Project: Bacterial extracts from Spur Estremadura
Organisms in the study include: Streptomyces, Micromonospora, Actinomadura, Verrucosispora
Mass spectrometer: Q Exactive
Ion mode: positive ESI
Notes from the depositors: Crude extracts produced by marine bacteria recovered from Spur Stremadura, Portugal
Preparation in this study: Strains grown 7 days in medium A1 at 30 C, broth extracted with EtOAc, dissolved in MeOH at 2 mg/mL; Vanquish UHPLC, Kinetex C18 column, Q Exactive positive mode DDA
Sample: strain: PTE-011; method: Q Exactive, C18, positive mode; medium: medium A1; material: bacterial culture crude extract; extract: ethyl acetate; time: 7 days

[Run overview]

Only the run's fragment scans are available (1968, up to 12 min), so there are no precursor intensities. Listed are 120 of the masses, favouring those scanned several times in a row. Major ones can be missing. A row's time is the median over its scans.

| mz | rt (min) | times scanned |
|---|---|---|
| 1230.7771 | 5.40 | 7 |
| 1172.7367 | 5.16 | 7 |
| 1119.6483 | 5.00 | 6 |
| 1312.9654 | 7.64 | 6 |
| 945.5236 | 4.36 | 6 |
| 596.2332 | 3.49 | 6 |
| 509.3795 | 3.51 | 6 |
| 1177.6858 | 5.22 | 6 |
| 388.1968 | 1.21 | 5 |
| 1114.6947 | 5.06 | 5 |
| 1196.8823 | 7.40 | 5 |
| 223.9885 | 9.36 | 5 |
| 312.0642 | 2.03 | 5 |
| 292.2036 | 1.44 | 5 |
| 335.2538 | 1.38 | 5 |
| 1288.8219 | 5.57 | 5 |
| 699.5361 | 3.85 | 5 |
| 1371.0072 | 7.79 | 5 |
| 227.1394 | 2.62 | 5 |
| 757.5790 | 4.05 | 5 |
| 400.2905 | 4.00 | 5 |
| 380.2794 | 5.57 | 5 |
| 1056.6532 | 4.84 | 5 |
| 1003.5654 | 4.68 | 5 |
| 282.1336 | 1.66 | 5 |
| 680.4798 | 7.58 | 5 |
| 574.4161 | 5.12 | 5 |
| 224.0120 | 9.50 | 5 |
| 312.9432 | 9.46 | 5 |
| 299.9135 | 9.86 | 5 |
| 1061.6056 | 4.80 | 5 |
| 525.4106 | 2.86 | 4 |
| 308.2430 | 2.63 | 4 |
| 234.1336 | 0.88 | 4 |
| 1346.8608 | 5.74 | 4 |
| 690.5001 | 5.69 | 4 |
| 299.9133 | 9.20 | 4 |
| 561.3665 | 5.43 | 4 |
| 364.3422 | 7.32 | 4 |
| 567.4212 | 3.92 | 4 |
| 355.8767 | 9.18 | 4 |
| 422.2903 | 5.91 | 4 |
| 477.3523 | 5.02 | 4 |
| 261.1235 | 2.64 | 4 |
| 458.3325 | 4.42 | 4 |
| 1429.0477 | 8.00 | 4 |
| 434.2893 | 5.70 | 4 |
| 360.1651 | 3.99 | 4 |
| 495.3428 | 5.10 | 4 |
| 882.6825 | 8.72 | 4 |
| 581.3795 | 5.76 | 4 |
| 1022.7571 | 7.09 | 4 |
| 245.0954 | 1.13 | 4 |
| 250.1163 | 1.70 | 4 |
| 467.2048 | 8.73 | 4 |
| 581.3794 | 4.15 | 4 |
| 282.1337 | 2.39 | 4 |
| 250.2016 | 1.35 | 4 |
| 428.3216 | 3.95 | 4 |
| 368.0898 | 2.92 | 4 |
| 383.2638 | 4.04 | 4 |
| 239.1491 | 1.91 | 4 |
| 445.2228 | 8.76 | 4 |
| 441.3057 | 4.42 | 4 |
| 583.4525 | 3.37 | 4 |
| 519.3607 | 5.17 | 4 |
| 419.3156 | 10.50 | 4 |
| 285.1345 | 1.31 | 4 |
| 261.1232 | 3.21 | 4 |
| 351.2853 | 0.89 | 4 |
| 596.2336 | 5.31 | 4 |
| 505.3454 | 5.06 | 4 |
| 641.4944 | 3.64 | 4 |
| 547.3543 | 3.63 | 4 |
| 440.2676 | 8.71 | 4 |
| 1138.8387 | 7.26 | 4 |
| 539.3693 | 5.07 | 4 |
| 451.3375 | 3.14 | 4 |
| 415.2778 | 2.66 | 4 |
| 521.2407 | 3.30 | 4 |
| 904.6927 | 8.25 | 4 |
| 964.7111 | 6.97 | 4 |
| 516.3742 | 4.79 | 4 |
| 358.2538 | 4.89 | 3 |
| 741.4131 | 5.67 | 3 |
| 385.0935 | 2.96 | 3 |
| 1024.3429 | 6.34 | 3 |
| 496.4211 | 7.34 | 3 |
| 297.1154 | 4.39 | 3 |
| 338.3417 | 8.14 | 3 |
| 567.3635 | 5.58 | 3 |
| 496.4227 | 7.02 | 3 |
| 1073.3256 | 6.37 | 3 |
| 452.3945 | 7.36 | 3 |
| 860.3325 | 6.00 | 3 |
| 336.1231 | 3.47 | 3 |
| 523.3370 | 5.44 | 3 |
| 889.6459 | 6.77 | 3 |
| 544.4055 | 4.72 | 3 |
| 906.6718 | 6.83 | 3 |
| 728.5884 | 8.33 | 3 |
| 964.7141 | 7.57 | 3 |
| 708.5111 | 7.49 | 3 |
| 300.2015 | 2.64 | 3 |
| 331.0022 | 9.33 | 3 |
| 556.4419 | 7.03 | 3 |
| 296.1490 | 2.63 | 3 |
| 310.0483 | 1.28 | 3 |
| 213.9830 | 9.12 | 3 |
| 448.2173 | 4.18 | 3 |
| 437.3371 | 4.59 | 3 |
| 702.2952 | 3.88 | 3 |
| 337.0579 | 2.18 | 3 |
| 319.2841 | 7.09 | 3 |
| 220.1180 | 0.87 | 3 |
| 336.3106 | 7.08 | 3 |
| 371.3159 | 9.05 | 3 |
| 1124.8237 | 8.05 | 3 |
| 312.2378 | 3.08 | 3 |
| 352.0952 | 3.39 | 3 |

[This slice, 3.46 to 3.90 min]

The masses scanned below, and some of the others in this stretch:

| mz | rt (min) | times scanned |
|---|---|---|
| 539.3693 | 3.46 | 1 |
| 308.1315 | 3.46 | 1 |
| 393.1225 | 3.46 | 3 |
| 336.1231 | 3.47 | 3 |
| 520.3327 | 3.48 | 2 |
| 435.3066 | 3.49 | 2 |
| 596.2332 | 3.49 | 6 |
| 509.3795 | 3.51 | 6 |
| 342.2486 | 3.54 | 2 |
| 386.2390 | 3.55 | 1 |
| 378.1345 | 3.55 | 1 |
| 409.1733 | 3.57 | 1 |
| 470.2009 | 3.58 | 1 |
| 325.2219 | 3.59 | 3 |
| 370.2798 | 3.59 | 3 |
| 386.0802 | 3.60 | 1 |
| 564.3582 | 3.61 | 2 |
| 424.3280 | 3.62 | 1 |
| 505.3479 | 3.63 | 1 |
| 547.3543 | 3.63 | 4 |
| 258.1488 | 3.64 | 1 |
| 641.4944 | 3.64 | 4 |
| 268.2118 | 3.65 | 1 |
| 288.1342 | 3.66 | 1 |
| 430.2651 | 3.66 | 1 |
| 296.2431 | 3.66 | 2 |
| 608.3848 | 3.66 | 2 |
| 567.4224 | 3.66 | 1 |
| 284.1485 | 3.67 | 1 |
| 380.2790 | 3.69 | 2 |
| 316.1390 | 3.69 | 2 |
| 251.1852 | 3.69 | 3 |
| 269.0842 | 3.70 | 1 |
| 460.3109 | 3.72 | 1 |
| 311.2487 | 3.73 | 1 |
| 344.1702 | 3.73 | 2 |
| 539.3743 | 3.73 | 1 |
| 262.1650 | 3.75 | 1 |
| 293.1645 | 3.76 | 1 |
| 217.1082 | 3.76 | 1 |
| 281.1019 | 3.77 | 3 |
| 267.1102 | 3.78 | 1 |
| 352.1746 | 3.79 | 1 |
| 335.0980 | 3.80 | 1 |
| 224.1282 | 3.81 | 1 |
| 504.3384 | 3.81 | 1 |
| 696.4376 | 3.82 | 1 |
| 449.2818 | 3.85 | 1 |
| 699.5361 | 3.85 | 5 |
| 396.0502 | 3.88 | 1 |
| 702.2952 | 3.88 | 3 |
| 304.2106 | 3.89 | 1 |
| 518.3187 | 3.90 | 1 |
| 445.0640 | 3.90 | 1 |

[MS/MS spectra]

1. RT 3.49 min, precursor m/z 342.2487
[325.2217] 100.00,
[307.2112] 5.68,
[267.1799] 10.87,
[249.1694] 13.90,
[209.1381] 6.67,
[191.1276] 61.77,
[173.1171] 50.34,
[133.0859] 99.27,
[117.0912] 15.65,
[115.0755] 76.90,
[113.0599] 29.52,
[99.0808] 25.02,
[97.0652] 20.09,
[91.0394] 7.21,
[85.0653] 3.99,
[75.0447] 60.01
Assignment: C15H36NO7+; most likely C15H32O7 as [M+NH4]+. No structure assigned.
Ranked candidates for C15H32O7 [M+NH4]+: CC(O)COCC(COCC(C)OCC(C)O)OCC(C)O (0.12) | none of these (0.88)
Fragment ions: 75.0447 C3H7O2+ | 91.0394 C3H7O3+ | 97.0652 C6H9O+ | 99.0808 C6H11O+ | 113.0599 C6H9O2+ | 115.0755 C6H11O2+ | 117.0912 C6H13O2+ | 133.0859 C6H13O3+ | 173.1171 C9H17O3+ | 209.1381 C9H21O5+ | 249.1694 C12H25O5+ | 267.1799 C12H27O6+ (C3H9NO lost) | 307.2112 C15H31O6+ (H2O + NH3 lost) | 325.2217 C15H33O7+ (NH3 lost)

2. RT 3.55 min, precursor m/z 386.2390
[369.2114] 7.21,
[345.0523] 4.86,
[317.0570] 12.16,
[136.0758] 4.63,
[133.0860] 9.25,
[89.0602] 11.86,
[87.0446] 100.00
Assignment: C16H36NO9+; most likely C16H32O9 as [M+NH4]+. No structure assigned.
Ranked candidates for C16H32O9 [M+NH4]+: CC(=O)OCCOCCOCCOCCOCCOCCOCCO (in silico) (0.07) | COC(=O)CCOCCOCCOCCOCCOCCOCCO (0.03) | none of these (0.90)
Fragment ions: 87.0446 C4H7O2+ | 89.0602 C4H9O2+ | 133.0860 C6H13O3+ | 369.2114 C16H33O9+ (NH3 lost)

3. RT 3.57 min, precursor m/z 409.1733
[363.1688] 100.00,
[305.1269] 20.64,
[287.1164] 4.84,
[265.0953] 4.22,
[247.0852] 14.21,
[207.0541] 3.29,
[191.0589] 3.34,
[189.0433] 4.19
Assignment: Precursor loses CH2O2 to 363.1688. Tentative formulas, best first: C21H26N2NaO5+ 0.39.

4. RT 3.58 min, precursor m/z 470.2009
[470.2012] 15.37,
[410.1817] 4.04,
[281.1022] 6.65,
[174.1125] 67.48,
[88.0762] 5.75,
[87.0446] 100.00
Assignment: Fragments with one fitting formula: 88.0762 C4H10NO+, 87.0446 C4H7O2+.

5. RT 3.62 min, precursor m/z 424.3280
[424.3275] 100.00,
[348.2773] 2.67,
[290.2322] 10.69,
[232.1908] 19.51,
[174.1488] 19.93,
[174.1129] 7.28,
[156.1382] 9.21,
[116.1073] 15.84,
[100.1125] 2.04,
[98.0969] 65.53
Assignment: Fragments with one fitting formula: 174.1129 C8H16NO3+, 116.1073 C6H14NO+, 98.0969 C6H12N+.

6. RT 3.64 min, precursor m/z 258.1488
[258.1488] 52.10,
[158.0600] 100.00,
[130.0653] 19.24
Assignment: C16H20NO2+; most likely C16H19NO2 as [M+H]+. No structure assigned.
Fragment ions: 130.0653 C9H8N+ | 158.0600 C10H8NO+ | 258.1488 C16H20NO2+ precursor

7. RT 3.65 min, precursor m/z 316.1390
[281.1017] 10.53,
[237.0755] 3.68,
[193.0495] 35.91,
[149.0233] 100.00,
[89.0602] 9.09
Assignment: C14H22NO7+; most likely C14H18O7 as [M+NH4]+. No structure assigned. Class: Benzene and substituted derivatives.
Ranked candidates for C14H18O7 [M+NH4]+: 4-[2-[2-(2-hydroxyethoxy)ethoxy]ethoxycarbonyl]benzoic acid, O=C(O)c1ccc(C(=O)OCCOCCOCCO)cc1 (0.08) | 2-[2-[2-(2-hydroxyethoxy)ethoxy]ethoxycarbonyl]benzoic acid, O=C(O)c1ccccc1C(=O)OCCOCCOCCO (0.07) | O=C(OCCO)c1ccccc1C(=O)OCCOCCO (in silico) (0.04) | none of these (0.81)
Fragment ions: 89.0602 C4H9O2+ | 149.0233 C8H5O3+ | 281.1017 C14H17O6+ (H2O + NH3 lost)

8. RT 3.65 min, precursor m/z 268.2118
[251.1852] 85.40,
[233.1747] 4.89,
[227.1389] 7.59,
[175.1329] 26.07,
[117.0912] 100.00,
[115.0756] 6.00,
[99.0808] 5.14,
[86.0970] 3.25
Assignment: C12H30NO5+; most likely C12H26O5 as [M+NH4]+. No structure assigned. Class: Organooxygen compounds.
Ranked candidates for C12H26O5 [M+NH4]+: 3-[3-[3-(3-hydroxypropoxy)propoxy]propoxy]propan-1-ol, OCCCOCCCOCCCOCCCO (0.22) | CC(O)COCC(C)OC(C)COCC(C)O (0.10) | CC(O)COC(C)COCC(C)OCC(C)O (0.03) | none of these (0.65)
Fragment ions: 99.0808 C6H11O+ | 115.0756 C6H11O2+ | 117.0912 C6H13O2+ | 175.1329 C9H19O3+ | 233.1747 C12H25O4+ (H2O + NH3 lost) | 251.1852 C12H27O5+ (NH3 lost)

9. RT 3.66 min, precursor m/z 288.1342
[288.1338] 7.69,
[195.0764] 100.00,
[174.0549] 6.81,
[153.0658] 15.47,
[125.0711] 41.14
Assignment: The ion is C15H18N3O3+.
Fragment ions: 125.0711 C6H9N2O+ | 153.0658 C7H9N2O2+ | 174.0549 C10H8NO2+ | 195.0764 C9H11N2O3+ (C6H7N lost) | 288.1338 C15H18N3O3+ precursor

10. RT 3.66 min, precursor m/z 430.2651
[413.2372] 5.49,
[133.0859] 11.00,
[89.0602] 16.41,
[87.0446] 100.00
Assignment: C18H40NO10+; most likely C18H36O10 as [M+NH4]+. No structure assigned.
Ranked candidates for C18H36O10 [M+NH4]+: CC(=O)OCCOCCOCCOCCOCCOCCOCCOCCO (in silico) (0.19) | OCCOCCOCCOC=COCCOCCOCCOCCOCCO (0.04) | none of these (0.77)
Fragment ions: 87.0446 C4H7O2+ | 89.0602 C4H9O2+ | 133.0859 C6H13O3+

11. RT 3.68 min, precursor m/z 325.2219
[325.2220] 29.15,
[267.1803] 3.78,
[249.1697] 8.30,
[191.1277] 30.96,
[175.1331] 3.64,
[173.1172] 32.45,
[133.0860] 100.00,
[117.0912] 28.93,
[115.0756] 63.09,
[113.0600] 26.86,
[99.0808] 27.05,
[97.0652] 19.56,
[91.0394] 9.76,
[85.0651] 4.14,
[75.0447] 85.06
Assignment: Appears at about the same time as scan 1, and the two masses fit one molecule, C15H32O7, as [M+NH4]+ there and [M+H]+ here. So this ion is probably C15H33O7+.
Ranked candidates for C15H32O7 [M+H]+: CC(CO)OCC(C)OCC(C)OCC(C)OCC(O)CO (in silico) (0.06) | CC(O)COC(C)COC(C)COC(C)COCC(O)CO (in silico) (0.06) | none of these (0.88)
Fragment ions: 75.0447 C3H7O2+ | 85.0651 C5H9O+ | 91.0394 C3H7O3+ | 97.0652 C6H9O+ | 99.0808 C6H11O+ | 113.0600 C6H9O2+ | 115.0756 C6H11O2+ | 117.0912 C6H13O2+ | 133.0860 C6H13O3+ | 173.1172 C9H17O3+ | 191.1277 C9H19O4+ | 249.1697 C12H25O5+ (C3H8O2 lost) | 325.2220 C15H33O7+ precursor

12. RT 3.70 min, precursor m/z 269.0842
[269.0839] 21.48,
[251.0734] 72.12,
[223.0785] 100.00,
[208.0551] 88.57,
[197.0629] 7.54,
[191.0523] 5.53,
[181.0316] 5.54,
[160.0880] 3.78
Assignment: C13H17O4S+; most likely C13H16O4S as [M+H]+. No structure assigned.
Fragment ions: 181.0316 C9H9O2S+ (C4H8O2 lost) | 191.0523 C11H11OS+ (C2H6O3 lost) | 197.0629 C10H13O2S+ (C3H4O2 lost) | 208.0551 C11H12O2S+• | 223.0785 C12H15O2S+ (CH2O2 lost) | 251.0734 C13H15O3S+ (H2O lost) | 269.0839 C13H17O4S+ precursor

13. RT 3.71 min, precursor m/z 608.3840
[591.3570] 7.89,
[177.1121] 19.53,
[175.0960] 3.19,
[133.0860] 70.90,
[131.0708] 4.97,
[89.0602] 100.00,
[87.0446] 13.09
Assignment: Formula C26H54O14, ion [M+NH4]+. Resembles HO-PEG13-OH (O(CCOCCO)CCOCCOCCOCCOCCOCCOCCOCCOCCOCCOCCO) but not peak for peak; possibly an isomer.
Fragment ions: 87.0446 C4H7O2+ | 89.0602 C4H9O2+ | 133.0860 C6H13O3+ | 177.1121 C8H17O4+

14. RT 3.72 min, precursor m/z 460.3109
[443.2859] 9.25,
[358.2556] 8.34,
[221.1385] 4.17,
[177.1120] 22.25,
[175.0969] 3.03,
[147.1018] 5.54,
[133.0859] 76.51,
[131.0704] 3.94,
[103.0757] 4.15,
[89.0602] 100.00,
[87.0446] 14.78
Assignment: C20H46NO10+; most likely C20H42O10 as [M+NH4]+. No structure assigned.
Fragment ions: 87.0446 C4H7O2+ | 89.0602 C4H9O2+ | 103.0757 C5H11O2+ | 133.0859 C6H13O3+ | 147.1018 C7H15O3+ | 177.1120 C8H17O4+ | 221.1385 C10H21O5+ | 443.2859 C20H43O10+ (NH3 lost)

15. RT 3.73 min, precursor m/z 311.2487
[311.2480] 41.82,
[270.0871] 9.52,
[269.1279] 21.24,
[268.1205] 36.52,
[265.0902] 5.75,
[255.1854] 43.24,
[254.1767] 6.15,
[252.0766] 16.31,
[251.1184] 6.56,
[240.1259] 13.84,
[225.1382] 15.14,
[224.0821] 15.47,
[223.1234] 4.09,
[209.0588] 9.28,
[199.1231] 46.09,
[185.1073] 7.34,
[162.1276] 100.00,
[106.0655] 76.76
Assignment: Fragments with one fitting formula: 162.1276 C11H16N+, 106.0655 C7H8N+. Tentative formulas, best first: C21H31N2+ 0.43.

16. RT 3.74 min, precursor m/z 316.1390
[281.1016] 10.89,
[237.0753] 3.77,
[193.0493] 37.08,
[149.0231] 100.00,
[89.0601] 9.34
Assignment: C14H22NO7+; most likely C14H18O7 as [M+NH4]+. No structure assigned.
Ranked candidates for C14H18O7 [M+NH4]+: 4-[2-[2-(2-hydroxyethoxy)ethoxy]ethoxycarbonyl]benzoic acid, O=C(O)c1ccc(C(=O)OCCOCCOCCO)cc1 (0.08) | 2-[2-[2-(2-hydroxyethoxy)ethoxy]ethoxycarbonyl]benzoic acid, O=C(O)c1ccccc1C(=O)OCCOCCOCCO (0.07) | O=C(OCCO)c1ccccc1C(=O)OCCOCCO (in silico) (0.04) | none of these (0.81)
Fragment ions: 89.0601 C4H9O2+ | 149.0231 C8H5O3+ | 281.1016 C14H17O6+ (H2O + NH3 lost)

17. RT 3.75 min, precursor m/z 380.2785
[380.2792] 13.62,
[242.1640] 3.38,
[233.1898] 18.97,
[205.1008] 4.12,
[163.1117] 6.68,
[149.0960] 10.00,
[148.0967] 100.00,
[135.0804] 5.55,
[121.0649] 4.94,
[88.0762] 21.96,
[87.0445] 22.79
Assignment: The ion is C22H38NO4+.
Fragment ions: 87.0445 C4H7O2+ | 88.0762 C4H10NO+ | 121.0649 C8H9O+ | 135.0804 C9H11O+ | 148.0967 C6H14NO3+ | 149.0960 C10H13O+ | 163.1117 C11H15O+ | 205.1008 C16H13+ | 233.1898 C16H25O+ | 380.2792 C22H38NO4+ precursor

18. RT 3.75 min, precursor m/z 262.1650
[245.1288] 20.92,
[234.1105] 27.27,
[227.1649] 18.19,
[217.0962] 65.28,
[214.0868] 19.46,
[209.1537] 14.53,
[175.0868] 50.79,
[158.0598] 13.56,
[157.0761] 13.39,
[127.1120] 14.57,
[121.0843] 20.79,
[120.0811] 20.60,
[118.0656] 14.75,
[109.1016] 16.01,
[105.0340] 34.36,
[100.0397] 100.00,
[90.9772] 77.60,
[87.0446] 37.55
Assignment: Ion formula probably C12H24NO5+. The call may need more than this one scan.

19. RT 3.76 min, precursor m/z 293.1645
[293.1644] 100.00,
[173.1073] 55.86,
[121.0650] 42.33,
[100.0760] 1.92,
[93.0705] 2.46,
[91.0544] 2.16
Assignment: The ion is C19H21N2O+.
Fragment ions: 93.0705 C7H9+ | 121.0650 C8H9O+ | 173.1073 C11H13N2+ | 293.1644 C19H21N2O+ precursor

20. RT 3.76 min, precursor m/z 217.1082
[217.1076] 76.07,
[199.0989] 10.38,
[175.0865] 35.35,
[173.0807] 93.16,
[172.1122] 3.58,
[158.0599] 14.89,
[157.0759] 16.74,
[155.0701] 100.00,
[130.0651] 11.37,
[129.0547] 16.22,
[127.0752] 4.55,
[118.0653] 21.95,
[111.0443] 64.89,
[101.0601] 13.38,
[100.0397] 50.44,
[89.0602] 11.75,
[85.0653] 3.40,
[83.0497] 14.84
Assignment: Precursor loses H2O to 199.0989. Fragments with one fitting formula: 157.0759 C10H9N2+, 130.0651 C9H8N+, 129.0547 C6H9O3+, 118.0653 C8H8N+, 111.0443 C6H7O2+, 101.0601 C5H9O2+, 89.0602 C4H9O2+, 83.0497 C5H7O+.

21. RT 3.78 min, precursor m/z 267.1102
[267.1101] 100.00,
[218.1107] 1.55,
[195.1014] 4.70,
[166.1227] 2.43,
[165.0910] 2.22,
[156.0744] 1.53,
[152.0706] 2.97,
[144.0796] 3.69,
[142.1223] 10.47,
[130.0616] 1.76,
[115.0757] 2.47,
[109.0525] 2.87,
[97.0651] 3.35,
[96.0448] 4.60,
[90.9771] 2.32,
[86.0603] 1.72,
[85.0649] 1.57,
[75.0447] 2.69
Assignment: Ion formula probably C14H16N2NaO2+. This scan alone may not settle the call.
Fragment ions: 75.0447 C3H7O2+ | 85.0649 C5H9O+ | 86.0603 C4H8NO+ | 96.0448 C5H6NO+ | 97.0651 C6H9O+ | 109.0525 C6H7NO+• | 115.0757 C6H11O2+ | 144.0796 C8H11NNa+ | 152.0706 C8H10NO2+ | 165.0910 C10H13O2+ | 195.1014 C12H14NNa+• | 267.1101 C14H16N2NaO2+ precursor

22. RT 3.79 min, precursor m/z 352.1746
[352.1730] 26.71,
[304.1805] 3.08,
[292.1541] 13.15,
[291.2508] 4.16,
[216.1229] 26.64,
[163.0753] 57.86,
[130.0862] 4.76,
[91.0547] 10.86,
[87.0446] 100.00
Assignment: C18H26NO6+; most likely C18H25NO6 as [M+H]+. No structure assigned.
Ranked candidates for C18H25NO6 [M+H]+: CC(=O)OCCN(CCOC(C)=O)CCOC(=O)Cc1ccccc1 (in silico) (0.21) | none of these (0.79)
Fragment ions: 87.0446 C4H7O2+ | 91.0547 C7H7+ | 130.0862 C6H12NO2+ | 163.0753 C10H11O2+ | 216.1229 C10H18NO4+ | 292.1541 C16H22NO4+ (C2H4O2 lost) | 352.1730 C18H26NO6+ precursor

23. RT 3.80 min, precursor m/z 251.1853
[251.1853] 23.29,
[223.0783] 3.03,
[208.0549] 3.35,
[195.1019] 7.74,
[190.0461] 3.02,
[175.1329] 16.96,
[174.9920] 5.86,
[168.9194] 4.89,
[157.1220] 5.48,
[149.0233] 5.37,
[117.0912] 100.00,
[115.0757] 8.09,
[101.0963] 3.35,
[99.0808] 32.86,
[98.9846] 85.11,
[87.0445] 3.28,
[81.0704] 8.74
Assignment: Comes out with scan 8, and together they fit one molecule, C12H26O5, as [M+NH4]+ there and [M+H]+ here. That would make the ion C12H27O5+.
Ranked candidates for C12H26O5 [M+H]+: CC(O)COC(C)COCC(C)OCC(C)O (0.13) | Tetrapropylene glycol, CC(O)COC(C)COC(C)COC(C)CO (0.11) | CC(O)COCC(C)OC(C)COCC(C)O (0.10) | none of these (0.66)
Fragment ions: 81.0704 C6H9+ | 99.0808 C6H11O+ | 115.0757 C6H11O2+ | 117.0912 C6H13O2+ | 157.1220 C9H17O2+ | 175.1329 C9H19O3+ (C3H8O2 lost) | 251.1853 C12H27O5+ precursor

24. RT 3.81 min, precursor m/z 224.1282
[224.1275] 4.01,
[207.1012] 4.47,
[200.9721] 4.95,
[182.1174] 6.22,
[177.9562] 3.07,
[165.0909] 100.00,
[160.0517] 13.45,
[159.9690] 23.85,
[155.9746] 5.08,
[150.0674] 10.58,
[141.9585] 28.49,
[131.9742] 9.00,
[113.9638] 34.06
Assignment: The ion is C12H18NO3+.
Fragment ions: 150.0674 C9H10O2+• | 160.0517 C10H8O2+• | 165.0909 C10H13O2+ (C2H5NO lost) | 182.1174 C10H16NO2+ (C2H2O lost) | 207.1012 C12H15O3+ (NH3 lost) | 224.1275 C12H18NO3+ precursor

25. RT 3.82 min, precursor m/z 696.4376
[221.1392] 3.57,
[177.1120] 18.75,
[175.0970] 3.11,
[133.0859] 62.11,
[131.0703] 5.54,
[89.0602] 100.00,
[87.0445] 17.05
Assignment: Likely HO-PEG15-OH, OCCOCCOCCOCCOCCOCCOCCOCCOCCOCCOCCOCCOCCOCCOCCO (C30H62O16, [M+NH4]+).
Ranked candidates for C30H62O16 [M+NH4]+: HO-PEG15-OH, OCCOCCOCCOCCOCCOCCOCCOCCOCCOCCOCCOCCOCCOCCOCCO (0.89) | none of these (0.11)
Fragment ions: 87.0445 C4H7O2+ | 89.0602 C4H9O2+ (*CCOCCO) | 131.0703 C6H11O3+ | 133.0859 C6H13O3+ (*CCOCCOCCO) | 177.1120 C8H17O4+ (*CCOCCOCCOCCO)

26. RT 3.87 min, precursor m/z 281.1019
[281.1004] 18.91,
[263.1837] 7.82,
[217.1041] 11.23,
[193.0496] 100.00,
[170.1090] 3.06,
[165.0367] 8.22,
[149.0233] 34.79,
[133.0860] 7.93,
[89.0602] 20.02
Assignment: This mass peaks at the same time as that of scan 7, and the two masses fit one molecule, C14H18O7, as [M+NH4]+ there and [M+H-H2O]+ here. So this ion is probably C14H17O6+.
Fragment ions: 89.0602 C4H9O2+ | 133.0860 C6H13O3+ | 149.0233 C8H5O3+ | 193.0496 C10H9O4+ (C4H8O2 lost) | 281.1004 C14H17O6+ precursor

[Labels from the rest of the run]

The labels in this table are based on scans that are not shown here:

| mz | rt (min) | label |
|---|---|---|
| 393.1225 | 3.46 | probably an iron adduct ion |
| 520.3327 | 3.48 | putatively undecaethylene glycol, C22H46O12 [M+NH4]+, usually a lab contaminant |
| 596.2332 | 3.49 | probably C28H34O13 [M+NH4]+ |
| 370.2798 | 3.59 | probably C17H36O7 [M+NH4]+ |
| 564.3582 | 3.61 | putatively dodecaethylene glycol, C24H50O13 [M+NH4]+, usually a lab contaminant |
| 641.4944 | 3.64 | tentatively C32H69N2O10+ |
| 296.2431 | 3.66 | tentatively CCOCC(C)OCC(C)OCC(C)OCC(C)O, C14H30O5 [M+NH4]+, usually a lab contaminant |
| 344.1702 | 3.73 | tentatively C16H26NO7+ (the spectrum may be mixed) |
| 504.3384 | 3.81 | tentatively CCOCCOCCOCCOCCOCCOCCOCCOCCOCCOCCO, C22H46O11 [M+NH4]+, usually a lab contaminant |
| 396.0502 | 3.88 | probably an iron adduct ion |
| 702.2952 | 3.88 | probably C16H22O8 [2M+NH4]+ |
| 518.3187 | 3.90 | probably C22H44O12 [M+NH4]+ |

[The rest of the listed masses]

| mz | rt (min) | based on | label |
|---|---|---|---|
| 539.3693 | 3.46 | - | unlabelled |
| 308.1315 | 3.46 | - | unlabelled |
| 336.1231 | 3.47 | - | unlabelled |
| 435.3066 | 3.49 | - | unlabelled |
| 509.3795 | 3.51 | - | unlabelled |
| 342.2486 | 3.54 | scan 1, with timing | probably [M+NH4]+ of the molecule that gives 325.2219 (C15H32O7) |
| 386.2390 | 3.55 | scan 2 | probably C16H32O9 [M+NH4]+ |
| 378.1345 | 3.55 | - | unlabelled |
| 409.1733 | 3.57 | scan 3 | unlabelled |
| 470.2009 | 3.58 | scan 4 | unlabelled |
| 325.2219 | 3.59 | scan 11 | probably C15H32O7 [M+H]+ |
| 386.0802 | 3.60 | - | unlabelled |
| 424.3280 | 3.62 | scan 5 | unlabelled |
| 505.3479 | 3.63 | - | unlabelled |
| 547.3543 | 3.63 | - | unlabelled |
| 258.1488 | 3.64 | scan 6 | probably C16H19NO2 [M+H]+ |
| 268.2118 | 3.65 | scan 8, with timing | probably [M+NH4]+ of the molecule that gives 251.1852 (C12H26O5) |
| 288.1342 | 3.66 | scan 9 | C15H18N3O3+ |
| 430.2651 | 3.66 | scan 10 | probably C18H36O10 [M+NH4]+ |
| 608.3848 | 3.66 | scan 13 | tentatively HO-PEG13-OH or an isomer, C26H54O14 [M+NH4]+, usually a lab contaminant |
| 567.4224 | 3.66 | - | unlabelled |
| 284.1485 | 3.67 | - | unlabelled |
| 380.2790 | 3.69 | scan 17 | C22H38NO4+ |
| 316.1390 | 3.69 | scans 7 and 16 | probably C14H18O7 [M+NH4]+ |
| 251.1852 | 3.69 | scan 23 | probably C12H26O5 [M+H]+ |
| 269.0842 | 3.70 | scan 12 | probably C13H16O4S [M+H]+ |
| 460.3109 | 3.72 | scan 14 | probably C20H42O10 [M+NH4]+ |
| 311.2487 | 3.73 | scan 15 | unlabelled |
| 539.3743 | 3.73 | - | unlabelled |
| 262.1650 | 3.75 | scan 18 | tentatively C12H24NO5+ |
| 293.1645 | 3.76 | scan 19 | C19H21N2O+ |
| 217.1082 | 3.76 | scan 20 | unlabelled |
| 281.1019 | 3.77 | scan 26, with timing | probably [M+H-H2O]+ of the molecule that gives 316.1390 (C14H18O7) |
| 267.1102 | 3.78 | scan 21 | tentatively C14H16N2NaO2+ |
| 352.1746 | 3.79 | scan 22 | probably C18H25NO6 [M+H]+ |
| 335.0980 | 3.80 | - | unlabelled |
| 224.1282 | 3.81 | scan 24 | C12H18NO3+ |
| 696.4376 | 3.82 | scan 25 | likely HO-PEG15-OH, C30H62O16 [M+NH4]+, usually a lab contaminant |
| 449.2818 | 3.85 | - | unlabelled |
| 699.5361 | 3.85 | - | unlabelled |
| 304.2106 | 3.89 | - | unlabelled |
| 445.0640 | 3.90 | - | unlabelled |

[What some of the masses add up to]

- At 3.59 min, 2 masses probably come from one molecule, C15H32O7: 325.2219 [M+H]+ and 342.2486 [M+NH4]+.
- At 3.69 min, 2 masses probably come from one molecule, C14H18O7: 316.1390 [M+NH4]+ and 281.1019 [M+H-H2O]+.
- At 3.69 min, 2 masses probably come from one molecule, C12H26O5: 251.1852 [M+H]+ and 268.2118 [M+NH4]+.